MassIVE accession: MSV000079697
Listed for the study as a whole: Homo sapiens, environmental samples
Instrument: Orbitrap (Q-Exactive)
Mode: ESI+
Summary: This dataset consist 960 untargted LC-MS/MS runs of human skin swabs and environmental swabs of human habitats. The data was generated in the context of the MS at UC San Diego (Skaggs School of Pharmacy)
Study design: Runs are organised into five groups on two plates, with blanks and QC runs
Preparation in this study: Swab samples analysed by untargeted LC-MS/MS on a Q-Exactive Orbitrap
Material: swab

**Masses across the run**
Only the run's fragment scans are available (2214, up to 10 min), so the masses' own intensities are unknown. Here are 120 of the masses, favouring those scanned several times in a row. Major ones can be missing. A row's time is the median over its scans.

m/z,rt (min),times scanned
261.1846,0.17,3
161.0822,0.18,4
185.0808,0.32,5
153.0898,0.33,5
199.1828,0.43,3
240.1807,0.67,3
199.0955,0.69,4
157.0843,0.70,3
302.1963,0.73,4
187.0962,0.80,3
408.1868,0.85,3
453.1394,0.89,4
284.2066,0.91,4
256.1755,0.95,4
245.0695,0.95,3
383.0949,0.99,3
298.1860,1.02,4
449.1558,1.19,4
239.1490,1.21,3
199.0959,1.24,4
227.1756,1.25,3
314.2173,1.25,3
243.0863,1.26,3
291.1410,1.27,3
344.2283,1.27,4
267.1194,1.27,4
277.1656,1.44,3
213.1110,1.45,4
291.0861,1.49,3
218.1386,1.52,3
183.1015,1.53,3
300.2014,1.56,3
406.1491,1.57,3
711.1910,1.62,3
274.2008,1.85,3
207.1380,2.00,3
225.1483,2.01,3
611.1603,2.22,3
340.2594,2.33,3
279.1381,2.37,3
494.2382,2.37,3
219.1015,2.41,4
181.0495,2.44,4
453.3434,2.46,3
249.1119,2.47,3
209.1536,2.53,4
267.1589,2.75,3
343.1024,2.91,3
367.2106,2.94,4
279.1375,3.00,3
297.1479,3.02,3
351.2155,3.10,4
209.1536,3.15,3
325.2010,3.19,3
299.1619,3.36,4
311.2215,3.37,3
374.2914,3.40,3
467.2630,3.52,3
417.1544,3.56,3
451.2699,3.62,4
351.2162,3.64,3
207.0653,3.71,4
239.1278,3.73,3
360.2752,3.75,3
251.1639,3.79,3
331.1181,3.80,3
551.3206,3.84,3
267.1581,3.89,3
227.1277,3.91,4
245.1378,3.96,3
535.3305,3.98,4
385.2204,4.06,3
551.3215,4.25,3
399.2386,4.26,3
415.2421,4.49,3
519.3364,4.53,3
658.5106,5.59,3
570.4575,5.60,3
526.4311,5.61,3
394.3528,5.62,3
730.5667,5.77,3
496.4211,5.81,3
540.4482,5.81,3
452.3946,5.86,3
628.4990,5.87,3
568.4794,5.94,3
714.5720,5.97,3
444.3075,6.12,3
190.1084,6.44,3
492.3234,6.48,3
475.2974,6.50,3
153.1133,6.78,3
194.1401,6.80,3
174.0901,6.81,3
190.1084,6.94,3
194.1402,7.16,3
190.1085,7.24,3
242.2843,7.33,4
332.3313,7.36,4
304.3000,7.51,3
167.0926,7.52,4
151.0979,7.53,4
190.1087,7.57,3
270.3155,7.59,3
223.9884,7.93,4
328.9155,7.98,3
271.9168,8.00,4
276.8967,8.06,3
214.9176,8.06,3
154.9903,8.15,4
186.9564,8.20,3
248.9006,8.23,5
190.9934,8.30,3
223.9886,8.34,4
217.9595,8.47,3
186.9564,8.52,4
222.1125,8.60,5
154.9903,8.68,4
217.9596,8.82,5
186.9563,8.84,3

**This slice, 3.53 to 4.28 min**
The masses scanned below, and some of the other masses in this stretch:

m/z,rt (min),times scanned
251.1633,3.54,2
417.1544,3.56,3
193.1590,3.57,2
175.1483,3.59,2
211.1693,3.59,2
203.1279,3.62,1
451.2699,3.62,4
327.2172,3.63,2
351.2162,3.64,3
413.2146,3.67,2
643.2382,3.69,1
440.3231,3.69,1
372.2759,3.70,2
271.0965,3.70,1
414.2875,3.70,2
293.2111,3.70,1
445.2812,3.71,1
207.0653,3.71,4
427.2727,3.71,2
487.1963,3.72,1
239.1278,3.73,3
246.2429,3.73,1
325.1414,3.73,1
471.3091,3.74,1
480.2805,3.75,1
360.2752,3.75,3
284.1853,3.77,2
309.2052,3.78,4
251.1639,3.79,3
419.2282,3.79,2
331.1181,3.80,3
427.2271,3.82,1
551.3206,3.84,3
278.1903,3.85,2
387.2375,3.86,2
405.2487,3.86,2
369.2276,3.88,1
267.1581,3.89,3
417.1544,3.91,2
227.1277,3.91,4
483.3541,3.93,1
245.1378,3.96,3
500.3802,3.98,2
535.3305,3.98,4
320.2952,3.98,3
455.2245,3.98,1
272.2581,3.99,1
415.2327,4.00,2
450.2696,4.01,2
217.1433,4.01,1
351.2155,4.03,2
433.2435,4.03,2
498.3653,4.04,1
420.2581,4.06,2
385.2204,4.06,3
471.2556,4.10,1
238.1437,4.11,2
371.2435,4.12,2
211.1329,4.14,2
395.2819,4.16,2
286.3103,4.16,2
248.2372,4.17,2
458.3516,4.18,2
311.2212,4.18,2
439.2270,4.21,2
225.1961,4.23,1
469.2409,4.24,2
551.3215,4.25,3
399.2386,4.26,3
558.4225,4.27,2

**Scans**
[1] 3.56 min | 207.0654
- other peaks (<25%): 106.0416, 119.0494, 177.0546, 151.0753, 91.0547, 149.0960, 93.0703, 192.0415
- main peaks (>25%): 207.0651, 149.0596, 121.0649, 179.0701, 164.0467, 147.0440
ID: Ion formula C11H11O4+; adduct and structure open. Confidence 1.00.
Chance of each structure:
  4-(hydroxymethyl)-5,7-dimethoxy-3H-2-benzofuran-1-one, COc1cc(OC)c2c(c1CO)COC2=O as [M+H-H2O]+, p=0.07
  5,7-dimethoxy-1-benzofuran-2-carbaldehyde, COc1cc(OC)c2oc(C=O)cc2c1 as [M+H]+, p=0.04
  none of these, p=0.89

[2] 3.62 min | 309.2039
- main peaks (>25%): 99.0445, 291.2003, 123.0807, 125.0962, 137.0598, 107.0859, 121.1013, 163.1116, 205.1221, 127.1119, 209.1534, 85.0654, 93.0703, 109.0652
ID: Low-mass fragments fit 127.1119 C8H15O+, 125.0962 C8H13O+, 107.0859 C8H11+, 99.0445 C5H7O2+, 85.0654 C5H9O+.

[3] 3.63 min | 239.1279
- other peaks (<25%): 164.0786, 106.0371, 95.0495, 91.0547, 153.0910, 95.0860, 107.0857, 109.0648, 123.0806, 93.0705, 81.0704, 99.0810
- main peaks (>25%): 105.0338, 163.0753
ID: Likely formula C13H18O4 ([M+H]+, ion C13H19O4+). Confidence 0.96.

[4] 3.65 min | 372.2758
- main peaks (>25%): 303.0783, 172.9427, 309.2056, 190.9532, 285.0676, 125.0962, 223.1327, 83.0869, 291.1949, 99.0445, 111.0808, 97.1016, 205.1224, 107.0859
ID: Tentative composition C20H38NO5+. A better scan would help confirm this. Confidence 0.74.

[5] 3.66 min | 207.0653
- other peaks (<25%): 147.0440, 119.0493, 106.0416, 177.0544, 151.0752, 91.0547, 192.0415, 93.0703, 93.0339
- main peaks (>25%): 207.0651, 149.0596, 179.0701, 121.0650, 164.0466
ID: Ion formula C11H11O4+; adduct and structure open. Confidence 1.00.

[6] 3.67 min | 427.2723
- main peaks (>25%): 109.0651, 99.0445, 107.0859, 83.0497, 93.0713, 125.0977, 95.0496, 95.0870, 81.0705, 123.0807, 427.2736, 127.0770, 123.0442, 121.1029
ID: Low-mass fragments fit 109.0651 C7H9O+, 107.0859 C8H11+, 99.0445 C5H7O2+, 95.0496 C6H7O+, 83.0497 C5H7O+.

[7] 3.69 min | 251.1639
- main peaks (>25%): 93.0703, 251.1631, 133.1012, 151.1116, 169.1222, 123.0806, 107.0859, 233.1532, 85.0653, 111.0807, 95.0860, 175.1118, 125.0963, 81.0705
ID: Ion formula C15H23O3+; adduct and structure open. Confidence 1.00.

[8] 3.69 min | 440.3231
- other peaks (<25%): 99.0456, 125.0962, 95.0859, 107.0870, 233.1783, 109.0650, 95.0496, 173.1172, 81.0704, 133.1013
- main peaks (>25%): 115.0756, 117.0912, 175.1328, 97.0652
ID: Tentative composition C21H46NO8+. A better scan would help confirm this. Confidence 0.70.

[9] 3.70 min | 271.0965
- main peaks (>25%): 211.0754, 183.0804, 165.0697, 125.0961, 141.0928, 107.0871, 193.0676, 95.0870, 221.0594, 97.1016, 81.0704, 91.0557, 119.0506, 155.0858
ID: Neutral losses: C2H4O2 to 211.0754. Low-mass fragments fit 155.0858 C12H11+, 97.1016 C7H13+, 81.0704 C6H9+.

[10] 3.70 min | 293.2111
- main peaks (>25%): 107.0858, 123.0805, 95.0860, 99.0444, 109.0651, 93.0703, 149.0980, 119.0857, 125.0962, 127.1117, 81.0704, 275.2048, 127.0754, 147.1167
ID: Ion formula C18H29O3+; adduct and structure open. Confidence 1.00.

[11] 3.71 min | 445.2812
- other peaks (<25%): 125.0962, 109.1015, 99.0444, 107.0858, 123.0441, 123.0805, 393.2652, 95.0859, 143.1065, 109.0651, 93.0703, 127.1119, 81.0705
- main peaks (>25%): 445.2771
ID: Low-mass fragments fit 125.0962 C8H13O+, 123.0441 C7H7O2+, 109.1015 C8H13+, 107.0858 C8H11+, 99.0444 C5H7O2+. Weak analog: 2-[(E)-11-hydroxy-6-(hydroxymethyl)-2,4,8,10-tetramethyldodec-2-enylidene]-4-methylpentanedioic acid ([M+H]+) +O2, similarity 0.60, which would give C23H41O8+.

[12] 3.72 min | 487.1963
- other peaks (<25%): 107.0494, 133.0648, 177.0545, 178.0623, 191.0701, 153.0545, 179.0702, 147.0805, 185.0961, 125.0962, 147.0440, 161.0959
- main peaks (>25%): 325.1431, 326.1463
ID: Neutral losses: C6H10O5 to 325.1431. Tentative composition C26H31O9+. A better scan would help confirm this. Confidence 0.73.

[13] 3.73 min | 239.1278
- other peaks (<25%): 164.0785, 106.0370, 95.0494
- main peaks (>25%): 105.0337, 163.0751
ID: Likely formula C13H18O4 ([M+H]+, ion C13H19O4+). Confidence 1.00.
Chance of each structure for C13H18O4 [M+H]+:
  1-(2-hydroxypropoxy)propan-2-yl benzoate, CC(O)COCC(C)OC(=O)c1ccccc1, p=0.19
  1-(1-hydroxypropan-2-yloxy)propan-2-yl benzoate, CC(CO)OCC(C)OC(=O)c1ccccc1, p=0.09
  2-(2-hydroxypropoxy)propyl benzoate, CC(O)COC(C)COC(=O)c1ccccc1, p=0.08
  3-(3-hydroxypropoxy)propyl benzoate, O=C(OCCCOCCCO)c1ccccc1, p=0.06
  2-(1-hydroxypropan-2-yloxy)propyl benzoate, CC(CO)OC(C)COC(=O)c1ccccc1, p=0.04
  none of these, p=0.54

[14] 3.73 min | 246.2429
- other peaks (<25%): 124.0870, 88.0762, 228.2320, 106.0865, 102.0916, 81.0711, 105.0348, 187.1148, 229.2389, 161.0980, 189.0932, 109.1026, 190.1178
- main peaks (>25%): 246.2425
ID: Neutral losses: H2O to 228.2320. Ion formula C14H32NO2+; adduct and structure open. Confidence 0.97.

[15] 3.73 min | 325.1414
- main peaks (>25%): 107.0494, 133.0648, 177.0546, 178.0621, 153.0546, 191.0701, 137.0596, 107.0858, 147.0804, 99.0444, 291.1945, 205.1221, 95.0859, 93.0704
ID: Low-mass fragments fit 153.0546 C8H9O3+, 107.0858 C8H11+, 107.0494 C7H7O+, 99.0444 C5H7O2+, 95.0859 C7H11+. Ranked ion formulas (unconfirmed): C13H26O7P+ 0.31.

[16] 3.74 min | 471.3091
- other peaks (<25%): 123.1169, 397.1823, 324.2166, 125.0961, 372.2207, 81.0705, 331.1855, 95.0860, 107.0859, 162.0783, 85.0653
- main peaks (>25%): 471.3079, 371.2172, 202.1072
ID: Low-mass fragments fit 125.0961 C8H13O+, 123.1169 C9H15+, 107.0859 C8H11+, 95.0860 C7H11+, 81.0705 C6H9+.

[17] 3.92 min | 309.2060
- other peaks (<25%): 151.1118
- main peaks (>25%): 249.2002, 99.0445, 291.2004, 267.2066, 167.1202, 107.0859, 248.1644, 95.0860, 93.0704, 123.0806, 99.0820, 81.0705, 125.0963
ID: Tentative composition C18H29O4+. Confidence 0.83.

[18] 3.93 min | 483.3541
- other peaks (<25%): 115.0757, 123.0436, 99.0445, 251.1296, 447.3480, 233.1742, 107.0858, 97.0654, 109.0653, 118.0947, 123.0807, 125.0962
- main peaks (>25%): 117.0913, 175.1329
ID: Tentatively PPG (8), CC(O)COC(C)COC(C)COC(C)COC(C)COC(C)COC(C)COC(C)CO (C24H50O9, [M+H]+). A better scan would help confirm this. Confidence 0.50.
Chance of each structure for C24H50O9 [M+H]+:
  PPG (8), CC(O)COC(C)COC(C)COC(C)COC(C)COC(C)COC(C)COC(C)CO, p=0.50
  none of these, p=0.50

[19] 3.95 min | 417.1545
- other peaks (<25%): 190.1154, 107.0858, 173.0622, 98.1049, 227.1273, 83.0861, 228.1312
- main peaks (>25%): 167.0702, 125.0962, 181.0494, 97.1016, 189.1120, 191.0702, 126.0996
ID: Tentative composition C22H25O8+. Confidence 0.87.

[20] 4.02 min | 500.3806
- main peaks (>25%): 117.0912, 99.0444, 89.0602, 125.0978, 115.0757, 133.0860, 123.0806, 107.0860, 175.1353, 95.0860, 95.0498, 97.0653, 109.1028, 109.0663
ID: Appears at about the same time as scan 18, and the two masses fit one molecule, C24H50O9, as [M+H]+ there and [M+NH4]+ here. So this ion is probably C24H54NO9+.

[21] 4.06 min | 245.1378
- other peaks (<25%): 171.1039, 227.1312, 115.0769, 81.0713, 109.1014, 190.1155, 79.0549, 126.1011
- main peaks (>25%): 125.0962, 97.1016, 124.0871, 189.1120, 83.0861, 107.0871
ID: Neutral losses: C6H10O5 to 83.0861. Low-mass fragments fit 125.0962 C8H13O+, 124.0871 C6H10N3+, 109.1014 C8H13+, 97.1016 C7H13+, 83.0861 C6H11+.

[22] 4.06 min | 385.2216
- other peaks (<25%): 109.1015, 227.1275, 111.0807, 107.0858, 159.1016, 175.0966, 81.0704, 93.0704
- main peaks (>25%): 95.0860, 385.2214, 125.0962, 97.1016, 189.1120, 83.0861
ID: Tentative composition C20H33O7+. Another ion of the same compound would help confirm this. Confidence 0.88.

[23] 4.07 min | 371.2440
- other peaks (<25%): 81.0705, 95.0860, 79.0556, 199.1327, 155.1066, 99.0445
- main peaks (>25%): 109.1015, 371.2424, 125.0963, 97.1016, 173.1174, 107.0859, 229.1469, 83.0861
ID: Low-mass fragments fit 173.1174 C9H17O3+, 125.0963 C8H13O+, 109.1015 C8H13+, 107.0859 C8H11+, 97.1016 C7H13+. Ranked ion formulas (unconfirmed): C21H31N4O2+ 0.14. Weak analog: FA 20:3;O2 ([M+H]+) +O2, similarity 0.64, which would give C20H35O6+.

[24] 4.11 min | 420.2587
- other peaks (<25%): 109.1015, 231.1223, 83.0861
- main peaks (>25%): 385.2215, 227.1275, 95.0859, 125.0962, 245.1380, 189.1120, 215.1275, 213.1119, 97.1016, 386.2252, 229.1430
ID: Neutral losses: H2O + NH3 to 385.2215. Tentative composition C20H38NO8+.

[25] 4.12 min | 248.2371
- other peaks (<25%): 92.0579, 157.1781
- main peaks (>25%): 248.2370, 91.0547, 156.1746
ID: Tentatively Benzyl-dimethyl-octylammonium, CCCCCCCC[N+](C)(C)Cc1ccccc1 (C17H30N, [M]+). Confidence 0.64.
Chance of each structure for C17H30N [M]+:
  Benzyl-dimethyl-octylammonium, CCCCCCCC[N+](C)(C)Cc1ccccc1, p=0.64
  none of these, p=0.36

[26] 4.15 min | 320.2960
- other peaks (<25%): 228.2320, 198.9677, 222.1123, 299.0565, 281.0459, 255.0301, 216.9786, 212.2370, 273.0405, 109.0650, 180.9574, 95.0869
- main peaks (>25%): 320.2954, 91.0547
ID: Tentative composition C21H38NO+.

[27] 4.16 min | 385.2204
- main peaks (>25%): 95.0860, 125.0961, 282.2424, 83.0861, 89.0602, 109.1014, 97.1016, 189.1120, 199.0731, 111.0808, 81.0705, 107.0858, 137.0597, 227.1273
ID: Low-mass fragments fit 125.0961 C8H13O+, 109.1014 C8H13+, 95.0860 C7H11+, 89.0602 C4H9O2+, 83.0861 C6H11+. Often a marker: 89.0602 (polyethylene glycol unit); isomers are possible.

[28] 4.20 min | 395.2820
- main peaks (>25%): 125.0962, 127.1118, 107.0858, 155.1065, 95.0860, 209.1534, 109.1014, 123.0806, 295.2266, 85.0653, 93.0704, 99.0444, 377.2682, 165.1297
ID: Low-mass fragments fit 155.1065 C9H15O2+, 127.1118 C8H15O+, 125.0962 C8H13O+, 107.0858 C8H11+, 95.0860 C7H11+. Ranked ion formulas (unconfirmed): C20H43O5S+ 0.17; C22H40N2O2P+ 0.14.

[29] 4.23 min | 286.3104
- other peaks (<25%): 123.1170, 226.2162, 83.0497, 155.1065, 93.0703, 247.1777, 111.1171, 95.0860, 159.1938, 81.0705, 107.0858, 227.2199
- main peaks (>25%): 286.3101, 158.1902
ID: Tentative composition C18H40NO+. Confidence 0.82.

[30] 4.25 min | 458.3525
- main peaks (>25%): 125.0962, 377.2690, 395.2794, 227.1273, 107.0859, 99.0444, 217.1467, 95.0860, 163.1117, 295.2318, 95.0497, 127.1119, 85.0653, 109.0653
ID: Low-mass fragments fit 163.1117 C11H15O+, 125.0962 C8H13O+, 107.0859 C8H11+, 99.0444 C5H7O2+, 95.0860 C7H11+.

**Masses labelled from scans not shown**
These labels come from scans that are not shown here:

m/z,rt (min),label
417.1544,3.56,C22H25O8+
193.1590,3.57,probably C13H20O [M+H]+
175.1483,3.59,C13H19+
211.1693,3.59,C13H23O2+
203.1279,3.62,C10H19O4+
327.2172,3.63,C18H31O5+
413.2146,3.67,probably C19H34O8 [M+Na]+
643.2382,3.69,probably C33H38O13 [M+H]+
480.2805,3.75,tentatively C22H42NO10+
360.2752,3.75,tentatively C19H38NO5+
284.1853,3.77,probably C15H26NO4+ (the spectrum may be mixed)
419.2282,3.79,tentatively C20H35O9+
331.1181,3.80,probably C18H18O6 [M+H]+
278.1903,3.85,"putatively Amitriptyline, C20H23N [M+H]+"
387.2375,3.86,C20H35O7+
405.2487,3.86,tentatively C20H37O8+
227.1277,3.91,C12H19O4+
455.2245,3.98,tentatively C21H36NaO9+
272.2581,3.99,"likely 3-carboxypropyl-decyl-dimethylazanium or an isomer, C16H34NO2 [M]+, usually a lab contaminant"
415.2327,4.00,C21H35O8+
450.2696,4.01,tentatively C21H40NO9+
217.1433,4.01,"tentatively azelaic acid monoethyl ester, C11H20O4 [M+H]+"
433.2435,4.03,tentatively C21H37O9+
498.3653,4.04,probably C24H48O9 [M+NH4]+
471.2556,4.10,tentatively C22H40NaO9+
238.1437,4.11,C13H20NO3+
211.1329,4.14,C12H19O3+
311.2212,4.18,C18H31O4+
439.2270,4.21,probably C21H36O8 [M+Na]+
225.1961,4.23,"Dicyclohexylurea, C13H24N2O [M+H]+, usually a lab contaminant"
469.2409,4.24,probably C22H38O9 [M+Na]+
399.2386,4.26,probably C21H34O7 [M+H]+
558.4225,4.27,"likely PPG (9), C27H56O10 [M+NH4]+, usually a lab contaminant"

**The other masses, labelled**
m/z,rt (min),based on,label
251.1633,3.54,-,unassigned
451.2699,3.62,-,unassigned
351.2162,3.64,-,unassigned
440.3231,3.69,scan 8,tentatively C21H46NO8+
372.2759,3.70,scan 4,tentatively C20H38NO5+
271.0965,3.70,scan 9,unassigned
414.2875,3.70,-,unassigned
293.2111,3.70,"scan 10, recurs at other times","C18H29O3+ (perhaps background, or a peak's tail)"
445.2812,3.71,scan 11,unassigned
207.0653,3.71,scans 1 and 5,C11H11O4+
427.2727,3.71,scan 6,unassigned
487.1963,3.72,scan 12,tentatively C26H31O9+
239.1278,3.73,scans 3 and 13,probably C13H18O4 [M+H]+
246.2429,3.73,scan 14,C14H32NO2+
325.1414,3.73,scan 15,unassigned
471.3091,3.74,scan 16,unassigned
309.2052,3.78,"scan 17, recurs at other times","tentatively C18H29O4+ (perhaps background, or a peak's tail)"
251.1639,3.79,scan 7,C15H23O3+
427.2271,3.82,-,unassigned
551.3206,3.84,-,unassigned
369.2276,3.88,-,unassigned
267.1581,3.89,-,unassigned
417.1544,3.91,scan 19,tentatively C22H25O8+
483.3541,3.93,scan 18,"tentatively PPG (8), C24H50O9 [M+H]+, usually a lab contaminant"
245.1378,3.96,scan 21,unassigned
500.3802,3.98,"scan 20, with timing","probably [M+NH4]+ of the molecule that gives 483.3541 (tentatively PPG (8)), usually a lab contaminant"
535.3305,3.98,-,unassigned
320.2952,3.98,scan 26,tentatively C21H38NO+
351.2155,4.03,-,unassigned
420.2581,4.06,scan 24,tentatively C20H38NO8+
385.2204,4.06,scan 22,tentatively C20H33O7+
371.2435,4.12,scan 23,unassigned
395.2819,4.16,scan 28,unassigned
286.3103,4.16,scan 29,tentatively C18H40NO+
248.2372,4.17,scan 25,"tentatively Benzyl-dimethyl-octylammonium, C17H30N [M]+, usually a lab contaminant"
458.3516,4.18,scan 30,unassigned
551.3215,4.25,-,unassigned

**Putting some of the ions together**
- At 3.93 min, 2 masses probably come from one molecule, tentatively PPG (8) (C24H50O9), usually a lab contaminant: 483.3541 [M+H]+ and 500.3802 [M+NH4]+.